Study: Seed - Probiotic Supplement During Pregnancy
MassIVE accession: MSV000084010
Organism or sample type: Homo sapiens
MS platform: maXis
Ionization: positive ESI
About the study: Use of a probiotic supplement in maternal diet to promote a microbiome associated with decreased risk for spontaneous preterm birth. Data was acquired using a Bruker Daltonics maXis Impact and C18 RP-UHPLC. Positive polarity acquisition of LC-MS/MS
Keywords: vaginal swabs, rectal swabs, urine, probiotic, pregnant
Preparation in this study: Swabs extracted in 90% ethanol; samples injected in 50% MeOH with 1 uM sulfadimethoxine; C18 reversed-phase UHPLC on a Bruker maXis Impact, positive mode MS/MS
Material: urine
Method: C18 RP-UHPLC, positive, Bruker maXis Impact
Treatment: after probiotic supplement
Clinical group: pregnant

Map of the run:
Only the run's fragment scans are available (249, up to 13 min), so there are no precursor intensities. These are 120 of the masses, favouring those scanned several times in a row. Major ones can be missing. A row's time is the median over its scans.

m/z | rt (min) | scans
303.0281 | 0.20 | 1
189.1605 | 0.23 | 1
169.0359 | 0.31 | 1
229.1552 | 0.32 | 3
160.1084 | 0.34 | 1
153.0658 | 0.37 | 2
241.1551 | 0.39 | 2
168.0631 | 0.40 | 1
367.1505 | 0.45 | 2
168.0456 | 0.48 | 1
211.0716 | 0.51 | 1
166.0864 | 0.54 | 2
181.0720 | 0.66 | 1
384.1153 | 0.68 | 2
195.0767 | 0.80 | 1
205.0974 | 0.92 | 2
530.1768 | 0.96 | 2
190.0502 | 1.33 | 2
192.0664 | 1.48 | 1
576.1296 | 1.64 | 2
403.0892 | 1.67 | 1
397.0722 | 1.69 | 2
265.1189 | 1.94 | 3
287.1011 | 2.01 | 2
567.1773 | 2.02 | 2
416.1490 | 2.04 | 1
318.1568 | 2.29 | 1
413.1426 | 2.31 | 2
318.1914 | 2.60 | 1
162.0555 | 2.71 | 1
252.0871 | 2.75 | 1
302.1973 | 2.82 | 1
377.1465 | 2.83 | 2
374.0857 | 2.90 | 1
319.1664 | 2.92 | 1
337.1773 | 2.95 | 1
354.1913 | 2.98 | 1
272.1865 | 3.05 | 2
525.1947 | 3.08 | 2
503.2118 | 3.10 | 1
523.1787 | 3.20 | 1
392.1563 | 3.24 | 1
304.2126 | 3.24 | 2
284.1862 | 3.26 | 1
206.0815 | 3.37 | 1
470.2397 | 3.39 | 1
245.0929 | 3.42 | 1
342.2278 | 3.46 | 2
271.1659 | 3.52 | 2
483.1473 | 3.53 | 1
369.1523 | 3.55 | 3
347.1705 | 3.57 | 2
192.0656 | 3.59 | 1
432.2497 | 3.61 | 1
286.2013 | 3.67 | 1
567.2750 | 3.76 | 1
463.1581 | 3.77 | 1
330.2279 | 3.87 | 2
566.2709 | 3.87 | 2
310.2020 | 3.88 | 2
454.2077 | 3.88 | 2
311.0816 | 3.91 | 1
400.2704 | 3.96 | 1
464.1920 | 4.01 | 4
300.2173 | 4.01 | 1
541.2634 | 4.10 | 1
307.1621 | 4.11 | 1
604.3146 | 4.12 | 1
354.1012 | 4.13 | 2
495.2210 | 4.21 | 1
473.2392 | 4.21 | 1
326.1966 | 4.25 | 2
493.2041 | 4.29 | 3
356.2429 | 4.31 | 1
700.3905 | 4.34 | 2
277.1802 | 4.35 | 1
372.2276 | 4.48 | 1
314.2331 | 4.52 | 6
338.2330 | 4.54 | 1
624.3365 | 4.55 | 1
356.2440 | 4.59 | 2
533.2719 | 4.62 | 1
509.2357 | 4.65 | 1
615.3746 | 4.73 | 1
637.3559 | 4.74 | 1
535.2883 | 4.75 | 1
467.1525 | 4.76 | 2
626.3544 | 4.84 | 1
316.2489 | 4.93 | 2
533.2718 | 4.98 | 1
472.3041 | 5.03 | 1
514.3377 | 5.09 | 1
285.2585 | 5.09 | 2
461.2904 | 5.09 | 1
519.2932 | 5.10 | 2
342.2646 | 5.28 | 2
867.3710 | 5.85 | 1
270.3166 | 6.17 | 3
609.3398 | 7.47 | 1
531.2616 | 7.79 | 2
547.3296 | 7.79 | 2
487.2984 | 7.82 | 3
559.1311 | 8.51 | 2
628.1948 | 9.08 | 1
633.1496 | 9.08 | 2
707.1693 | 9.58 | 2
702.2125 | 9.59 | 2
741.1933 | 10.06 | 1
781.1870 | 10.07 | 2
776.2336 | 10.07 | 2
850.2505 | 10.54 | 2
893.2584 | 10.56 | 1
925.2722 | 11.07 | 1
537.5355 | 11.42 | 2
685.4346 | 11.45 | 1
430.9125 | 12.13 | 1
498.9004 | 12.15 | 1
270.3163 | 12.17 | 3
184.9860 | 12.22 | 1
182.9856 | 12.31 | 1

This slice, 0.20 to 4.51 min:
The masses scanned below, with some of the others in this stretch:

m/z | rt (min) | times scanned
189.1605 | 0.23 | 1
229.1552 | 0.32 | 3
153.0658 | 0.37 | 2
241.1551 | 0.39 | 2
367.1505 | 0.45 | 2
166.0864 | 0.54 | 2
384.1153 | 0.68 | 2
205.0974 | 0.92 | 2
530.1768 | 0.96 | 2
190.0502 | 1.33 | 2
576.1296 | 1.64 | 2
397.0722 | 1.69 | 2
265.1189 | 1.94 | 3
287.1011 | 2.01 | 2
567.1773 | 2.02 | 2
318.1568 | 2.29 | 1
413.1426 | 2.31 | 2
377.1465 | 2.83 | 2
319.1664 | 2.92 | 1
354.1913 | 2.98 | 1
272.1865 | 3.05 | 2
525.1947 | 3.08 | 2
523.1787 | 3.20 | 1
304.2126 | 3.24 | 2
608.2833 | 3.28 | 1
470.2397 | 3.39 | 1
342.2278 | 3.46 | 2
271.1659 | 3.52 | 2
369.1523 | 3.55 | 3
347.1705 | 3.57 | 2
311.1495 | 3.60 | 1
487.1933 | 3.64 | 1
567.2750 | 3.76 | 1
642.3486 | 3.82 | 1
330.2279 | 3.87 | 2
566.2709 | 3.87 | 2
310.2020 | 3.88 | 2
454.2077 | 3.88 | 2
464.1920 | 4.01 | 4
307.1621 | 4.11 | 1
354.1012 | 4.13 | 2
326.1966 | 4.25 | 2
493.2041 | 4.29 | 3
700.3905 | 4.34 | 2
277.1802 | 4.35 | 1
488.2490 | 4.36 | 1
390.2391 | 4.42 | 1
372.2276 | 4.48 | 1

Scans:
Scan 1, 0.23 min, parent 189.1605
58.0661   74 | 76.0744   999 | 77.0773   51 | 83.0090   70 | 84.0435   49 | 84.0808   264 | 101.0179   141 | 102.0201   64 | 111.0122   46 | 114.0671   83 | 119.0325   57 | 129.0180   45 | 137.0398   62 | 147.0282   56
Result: Ion formula probably C9H21N2O2+. This scan alone may not settle the call.

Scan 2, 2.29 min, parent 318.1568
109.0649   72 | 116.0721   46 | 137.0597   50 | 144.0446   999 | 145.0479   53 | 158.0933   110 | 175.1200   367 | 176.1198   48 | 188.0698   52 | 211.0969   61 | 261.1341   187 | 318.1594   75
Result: [M+H]+ of C15H19N5O3; best candidate, uncertain: N-(1H-indolyl-3-carbonyl)-arginine (2), N=C(N)NCCCC(NC(=O)c1c[nH]c2ccccc12)C(=O)O.
Candidates for C15H19N5O3 [M+H]+, with the chance of each: N-(1H-indolyl-3-carbonyl)-arginine (2), N=C(N)NCCCC(NC(=O)c1c[nH]c2ccccc12)C(=O)O: 0.53; other: 0.47
Peak formulas, by exact mass: 109.0649 C7H9O+; 137.0597 C8H9O2+; 144.0446 C9H6NO+; 188.0698 C11H10NO2+; 211.0969 C12H11N4+; 261.1341 C13H17N4O2+; 318.1594 C15H20N5O3+ (precursor)

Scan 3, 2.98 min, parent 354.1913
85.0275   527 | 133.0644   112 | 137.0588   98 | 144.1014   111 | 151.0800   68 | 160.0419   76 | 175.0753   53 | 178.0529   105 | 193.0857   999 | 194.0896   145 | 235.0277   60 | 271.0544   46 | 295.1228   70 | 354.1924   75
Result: C18H28NO6+; most likely C18H27NO6 as [M+H]+. No structure assigned.
Candidates for C18H27NO6 [M+H]+, with the chance of each: COc1cc(CCCC(=O)OC(CC(=O)[O-])C[N+](C)(C)C)ccc1O (in silico): 0.15; other: 0.85
Peak formulas, by exact mass: 85.0275 C4H5O2+; 133.0644 C9H9O+; 137.0588 C8H9O2+; 144.1014 C7H14NO2+; 175.0753 C11H11O2+; 193.0857 C11H13O3+; 354.1924 C18H28NO6+ (precursor)

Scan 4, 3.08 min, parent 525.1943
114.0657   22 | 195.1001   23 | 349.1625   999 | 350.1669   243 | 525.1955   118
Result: Ion formula probably C23H34NaO12+.
Peak formulas, by exact mass: 349.1625 C17H26NaO6+; 525.1955 C23H34NaO12+ (precursor)

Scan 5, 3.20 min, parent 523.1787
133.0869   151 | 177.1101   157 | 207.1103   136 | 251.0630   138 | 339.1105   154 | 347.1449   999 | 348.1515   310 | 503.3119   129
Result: Composition C23H32NaO12+; not identified further. This ion alone may not settle the call.

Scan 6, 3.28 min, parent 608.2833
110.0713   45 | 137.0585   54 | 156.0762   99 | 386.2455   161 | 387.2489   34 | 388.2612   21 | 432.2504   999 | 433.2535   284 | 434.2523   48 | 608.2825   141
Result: Losses from the precursor: C6H8O6 to 432.2504. By mass alone: 156.0762 C6H10N3O2+.

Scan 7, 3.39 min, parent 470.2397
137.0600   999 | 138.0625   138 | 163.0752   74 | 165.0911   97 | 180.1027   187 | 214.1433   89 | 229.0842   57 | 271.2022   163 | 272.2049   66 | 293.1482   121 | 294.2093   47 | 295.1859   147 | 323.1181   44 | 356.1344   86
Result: Ion formula probably C23H36NO9+. This ion alone may not settle the call.
Peak formulas, by exact mass: 137.0600 C8H9O2+; 163.0752 C10H11O2+; 165.0911 C10H13O2+; 214.1433 C11H20NO3+; 356.1344 C16H22NO8+

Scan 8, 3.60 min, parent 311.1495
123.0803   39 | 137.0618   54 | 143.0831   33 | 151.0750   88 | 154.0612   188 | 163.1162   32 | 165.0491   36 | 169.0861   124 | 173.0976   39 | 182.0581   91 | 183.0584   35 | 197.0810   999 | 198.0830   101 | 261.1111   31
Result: Composition C16H23O6+; not identified further. This scan alone may not settle the call.
Candidates for C16H22O6 [M+H]+, with the chance of each: CC1=C(C(=O)O)OC2OC3(C)CCC4C(C)CCC1C24OO3: 0.16; CC1CCC2C(C3CO3)C(=O)OC3OC4(C)CCC1C32OO4: 0.08; other: 0.76
Peak formulas, by exact mass: 151.0750 C9H11O2+; 154.0612 C8H10O3+•; 169.0861 C9H13O3+; 197.0810 C10H13O4+

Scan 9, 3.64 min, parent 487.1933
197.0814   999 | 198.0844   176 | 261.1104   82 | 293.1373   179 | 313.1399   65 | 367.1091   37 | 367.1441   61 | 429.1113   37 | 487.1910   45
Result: Likely 16-Glucuronide-estriol, CC12CCC3c4ccc(O)cc4CCC3C1CC(OC1OC(C(=O)O)C(O)C(O)C1O)C2O or a close isomer (C24H32O9, [M+Na]+). This ion alone may not settle the call.
Peak formulas, by exact mass: 197.0814 C10H13O4+; 293.1373 C16H21O5+; 313.1399 C17H22NaO4+; 487.1910 C24H32NaO9+ (precursor)

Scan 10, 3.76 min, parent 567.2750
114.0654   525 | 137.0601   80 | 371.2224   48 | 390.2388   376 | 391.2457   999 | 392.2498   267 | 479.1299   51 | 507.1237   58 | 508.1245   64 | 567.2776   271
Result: By mass alone: 137.0601 C8H9O2+, 114.0654 C4H8N3O+.

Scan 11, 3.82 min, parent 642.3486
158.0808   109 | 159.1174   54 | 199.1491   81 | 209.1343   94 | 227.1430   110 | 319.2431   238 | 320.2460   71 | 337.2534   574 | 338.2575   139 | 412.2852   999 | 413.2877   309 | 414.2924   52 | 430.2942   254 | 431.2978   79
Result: [M+H]+ of C32H51NO12; a weak lead is CC(CCC(=O)NCC(=O)O)C1CCC2C3C(O)CC4CC(OC5OC(C(=O)O)C(O)C(O)C5O)CCC4(C)C3CC(O)C12C or something close to it. Likely class: Steroids and steroid derivatives.
Candidates for C32H51NO12 [M+H]+, with the chance of each: CC(CCC(=O)NCC(=O)O)C1CCC2C3C(O)CC4CC(OC5OC(C(=O)O)C(O)C(O)C5O)CCC4(C)C3CC(O)C12C: 0.19; CC(CCC(=O)NCC(=O)O)C1CCC2C3CCC4CC(OC5OC(C(=O)O)C(O)C(O)C5O)CC(O)C4(C)C3CC(O)C12C: 0.04; CC(CCC(=O)NCC(=O)O)C1CCC2C3C(O)CC4CC(O)CCC4(C)C3CC(OC3OC(C(=O)O)C(O)C(O)C3O)C12C (in silico): 0.03; other: 0.74
Peak formulas, by exact mass: 158.0808 C7H12NO3+; 159.1174 C12H15+; 227.1430 C16H19O+; 319.2431 C24H31+; 337.2534 C24H33O+; 412.2852 C26H38NO3+; 430.2942 C26H40NO4+

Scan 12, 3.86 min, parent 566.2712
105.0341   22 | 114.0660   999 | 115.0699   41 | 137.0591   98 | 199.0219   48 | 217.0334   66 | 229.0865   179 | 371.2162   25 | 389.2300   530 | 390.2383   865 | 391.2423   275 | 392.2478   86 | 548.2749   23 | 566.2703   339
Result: Losses from the precursor: C6H8O6 to 390.2383. By mass alone: 114.0660 C4H8N3O+. Candidate ion formulas, none certain: C27H40N3O10+, score 0.13.

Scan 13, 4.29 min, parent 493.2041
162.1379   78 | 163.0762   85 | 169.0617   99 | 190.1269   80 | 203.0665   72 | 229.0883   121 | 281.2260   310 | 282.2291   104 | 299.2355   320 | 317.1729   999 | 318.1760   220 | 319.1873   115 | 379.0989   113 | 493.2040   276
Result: C23H34NaO10+; most likely C23H34O10 as [M+Na]+. No structure assigned. This scan alone may not settle the call.
Peak formulas, by exact mass: 169.0617 C10H10NaO+; 317.1729 C17H26NaO4+; 319.1873 C17H28NaO4+; 379.0989 C16H20NaO9+; 493.2040 C23H34NaO10+ (precursor)

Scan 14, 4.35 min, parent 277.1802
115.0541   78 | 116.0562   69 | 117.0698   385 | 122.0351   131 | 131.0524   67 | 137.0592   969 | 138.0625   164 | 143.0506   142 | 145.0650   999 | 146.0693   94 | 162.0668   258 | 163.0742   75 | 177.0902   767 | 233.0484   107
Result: [M+H-H2O]+ of C17H26O4, probably 6-Gingerol, CCCCCC(O)CC(=O)CCc1ccc(O)c(OC)c1. Likely class: Phenols.
Candidates for C17H26O4 [M+H-H2O]+, with the chance of each: 6-Gingerol, CCCCCC(O)CC(=O)CCc1ccc(O)c(OC)c1: 0.75; other: 0.25
Peak formulas, by exact mass: 115.0541 C9H7+; 117.0698 C9H9+; 122.0351 C7H6O2+•; 137.0592 C8H9O2+; 145.0650 C10H9O+; 162.0668 C10H10O2+•; 163.0742 C10H11O2+; 177.0902 C11H13O2+

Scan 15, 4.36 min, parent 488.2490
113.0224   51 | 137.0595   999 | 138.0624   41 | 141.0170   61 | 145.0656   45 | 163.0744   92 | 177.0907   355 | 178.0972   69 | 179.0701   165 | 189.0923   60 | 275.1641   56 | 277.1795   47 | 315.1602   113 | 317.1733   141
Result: Comes out with scan 13, and together they fit one molecule, C23H34O10, as [M+Na]+ there and [M+NH4]+ here. [M+NH4]+ of C23H34O10; a weak lead is CCCCCC(O)CC(=O)CCc1ccc(OC2OC(C(=O)O)C(O)C(O)C2O)c(OC)c1 or something close to it. Likely class: Fatty Acyls.
Candidates for C23H34O10 [M+NH4]+, with the chance of each: CCCCCC(O)CC(=O)CCc1ccc(OC2OC(C(=O)O)C(O)C(O)C2O)c(OC)c1: 0.15; other: 0.85
Peak formulas, by exact mass: 113.0224 C5H5O3+; 137.0595 C8H9O2+; 163.0744 C10H11O2+; 177.0907 C11H13O2+; 179.0701 C10H11O3+; 275.1641 C17H23O3+; 277.1795 C17H25O3+

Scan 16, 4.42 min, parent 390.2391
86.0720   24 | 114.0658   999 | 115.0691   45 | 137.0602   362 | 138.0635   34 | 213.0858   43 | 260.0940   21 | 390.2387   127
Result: Ion formula probably C21H32N3O4+. This ion alone may not settle the call.
Peak formulas, by exact mass: 114.0658 C4H8N3O+; 137.0602 C8H9O2+; 213.0858 C9H13N2O4+; 390.2387 C21H32N3O4+ (precursor)

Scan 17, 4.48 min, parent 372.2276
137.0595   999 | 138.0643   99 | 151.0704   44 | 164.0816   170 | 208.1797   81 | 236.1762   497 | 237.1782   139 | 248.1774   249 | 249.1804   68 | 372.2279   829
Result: C21H30N3O3+; most likely C21H29N3O3 as [M+H]+. No structure assigned.
Peak formulas, by exact mass: 137.0595 C8H9O2+; 164.0816 C8H10N3O+; 208.1797 C12H22N3+; 236.1762 C13H22N3O+; 248.1774 C16H24O2+•; 372.2279 C21H30N3O3+ (precursor)

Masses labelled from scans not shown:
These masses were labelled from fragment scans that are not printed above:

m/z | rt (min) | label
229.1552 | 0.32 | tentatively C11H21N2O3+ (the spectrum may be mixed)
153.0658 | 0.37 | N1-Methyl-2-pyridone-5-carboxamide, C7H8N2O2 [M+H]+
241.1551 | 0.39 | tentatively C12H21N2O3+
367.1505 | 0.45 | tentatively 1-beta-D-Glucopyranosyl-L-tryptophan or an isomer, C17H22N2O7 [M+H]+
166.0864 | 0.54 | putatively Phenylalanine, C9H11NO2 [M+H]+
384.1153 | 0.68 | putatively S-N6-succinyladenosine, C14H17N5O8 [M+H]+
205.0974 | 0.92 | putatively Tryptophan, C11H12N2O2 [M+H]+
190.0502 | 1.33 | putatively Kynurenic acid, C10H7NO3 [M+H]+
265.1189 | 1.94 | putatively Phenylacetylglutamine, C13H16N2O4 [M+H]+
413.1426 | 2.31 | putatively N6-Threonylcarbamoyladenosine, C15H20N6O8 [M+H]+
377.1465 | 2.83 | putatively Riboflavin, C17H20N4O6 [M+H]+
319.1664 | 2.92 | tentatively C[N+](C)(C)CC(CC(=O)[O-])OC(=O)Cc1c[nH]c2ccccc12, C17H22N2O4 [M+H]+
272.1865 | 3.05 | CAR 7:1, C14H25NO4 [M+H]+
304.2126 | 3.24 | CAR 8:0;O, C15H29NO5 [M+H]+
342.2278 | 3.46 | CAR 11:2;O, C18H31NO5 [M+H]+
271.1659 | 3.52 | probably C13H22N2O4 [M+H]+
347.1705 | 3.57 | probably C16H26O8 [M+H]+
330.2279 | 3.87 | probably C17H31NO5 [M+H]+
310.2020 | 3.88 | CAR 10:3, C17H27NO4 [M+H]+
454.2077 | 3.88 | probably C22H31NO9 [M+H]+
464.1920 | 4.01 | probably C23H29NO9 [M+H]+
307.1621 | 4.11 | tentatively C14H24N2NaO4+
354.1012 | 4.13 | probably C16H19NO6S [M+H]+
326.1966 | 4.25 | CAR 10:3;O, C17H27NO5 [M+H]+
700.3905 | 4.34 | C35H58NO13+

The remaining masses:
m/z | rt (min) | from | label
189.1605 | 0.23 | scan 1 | tentatively C9H21N2O2+
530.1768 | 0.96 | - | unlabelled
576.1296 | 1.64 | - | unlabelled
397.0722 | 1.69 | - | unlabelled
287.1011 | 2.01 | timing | probably [M+Na]+ of the molecule that gives 265.1189 (putatively Phenylacetylglutamine)
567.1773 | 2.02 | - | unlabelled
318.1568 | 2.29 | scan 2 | tentatively N-(1H-indolyl-3-carbonyl)-arginine (2), C15H19N5O3 [M+H]+
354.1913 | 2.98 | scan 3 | probably C18H27NO6 [M+H]+
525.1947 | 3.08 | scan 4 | tentatively C23H34NaO12+
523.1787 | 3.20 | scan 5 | probably C23H32NaO12+
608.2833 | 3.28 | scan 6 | unlabelled
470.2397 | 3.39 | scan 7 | tentatively C23H36NO9+
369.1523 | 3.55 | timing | probably [M+Na]+ of the molecule that gives 347.1705 (C16H26O8)
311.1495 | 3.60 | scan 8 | probably C16H23O6+
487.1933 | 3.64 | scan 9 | likely 16-Glucuronide-estriol or an isomer, C24H32O9 [M+Na]+
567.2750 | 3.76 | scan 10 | unlabelled
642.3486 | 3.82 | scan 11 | tentatively CC(CCC(=O)NCC(=O)O)C1CCC2C3C(O)CC4CC(OC5OC(C(=O)O)C(O)C(O)C5O)CCC4(C)C3CC(O)C12C or an isomer, C32H51NO12 [M+H]+
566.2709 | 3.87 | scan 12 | unlabelled
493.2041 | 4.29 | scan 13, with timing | probably [M+Na]+ of the molecule that gives 488.2490 (C23H34O10)
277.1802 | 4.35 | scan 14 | likely 6-Gingerol, C17H26O4 [M+H-H2O]+
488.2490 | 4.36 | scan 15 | tentatively CCCCCC(O)CC(=O)CCc1ccc(OC2OC(C(=O)O)C(O)C(O)C2O)c(OC)c1 or an isomer, C23H34O10 [M+NH4]+
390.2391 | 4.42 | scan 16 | tentatively C21H32N3O4+
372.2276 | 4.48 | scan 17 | probably C21H29N3O3 [M+H]+

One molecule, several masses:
- At 1.94 min, 2 masses probably come from one molecule, putatively Phenylacetylglutamine (C13H16N2O4): 265.1189 [M+H]+ and 287.1011 [M+Na]+.
- At 3.57 min, 2 masses probably come from one molecule, C16H26O8: 347.1705 [M+H]+ and 369.1523 [M+Na]+.
- At 4.36 min, 2 masses probably come from one molecule, tentatively CCCCCC(O)CC(=O)CCc1ccc(OC2OC(C(=O)O)C(O)C(O)C2O)c(OC)c1 or an isomer (C23H34O10): 488.2490 [M+NH4]+ and 493.2041 [M+Na]+.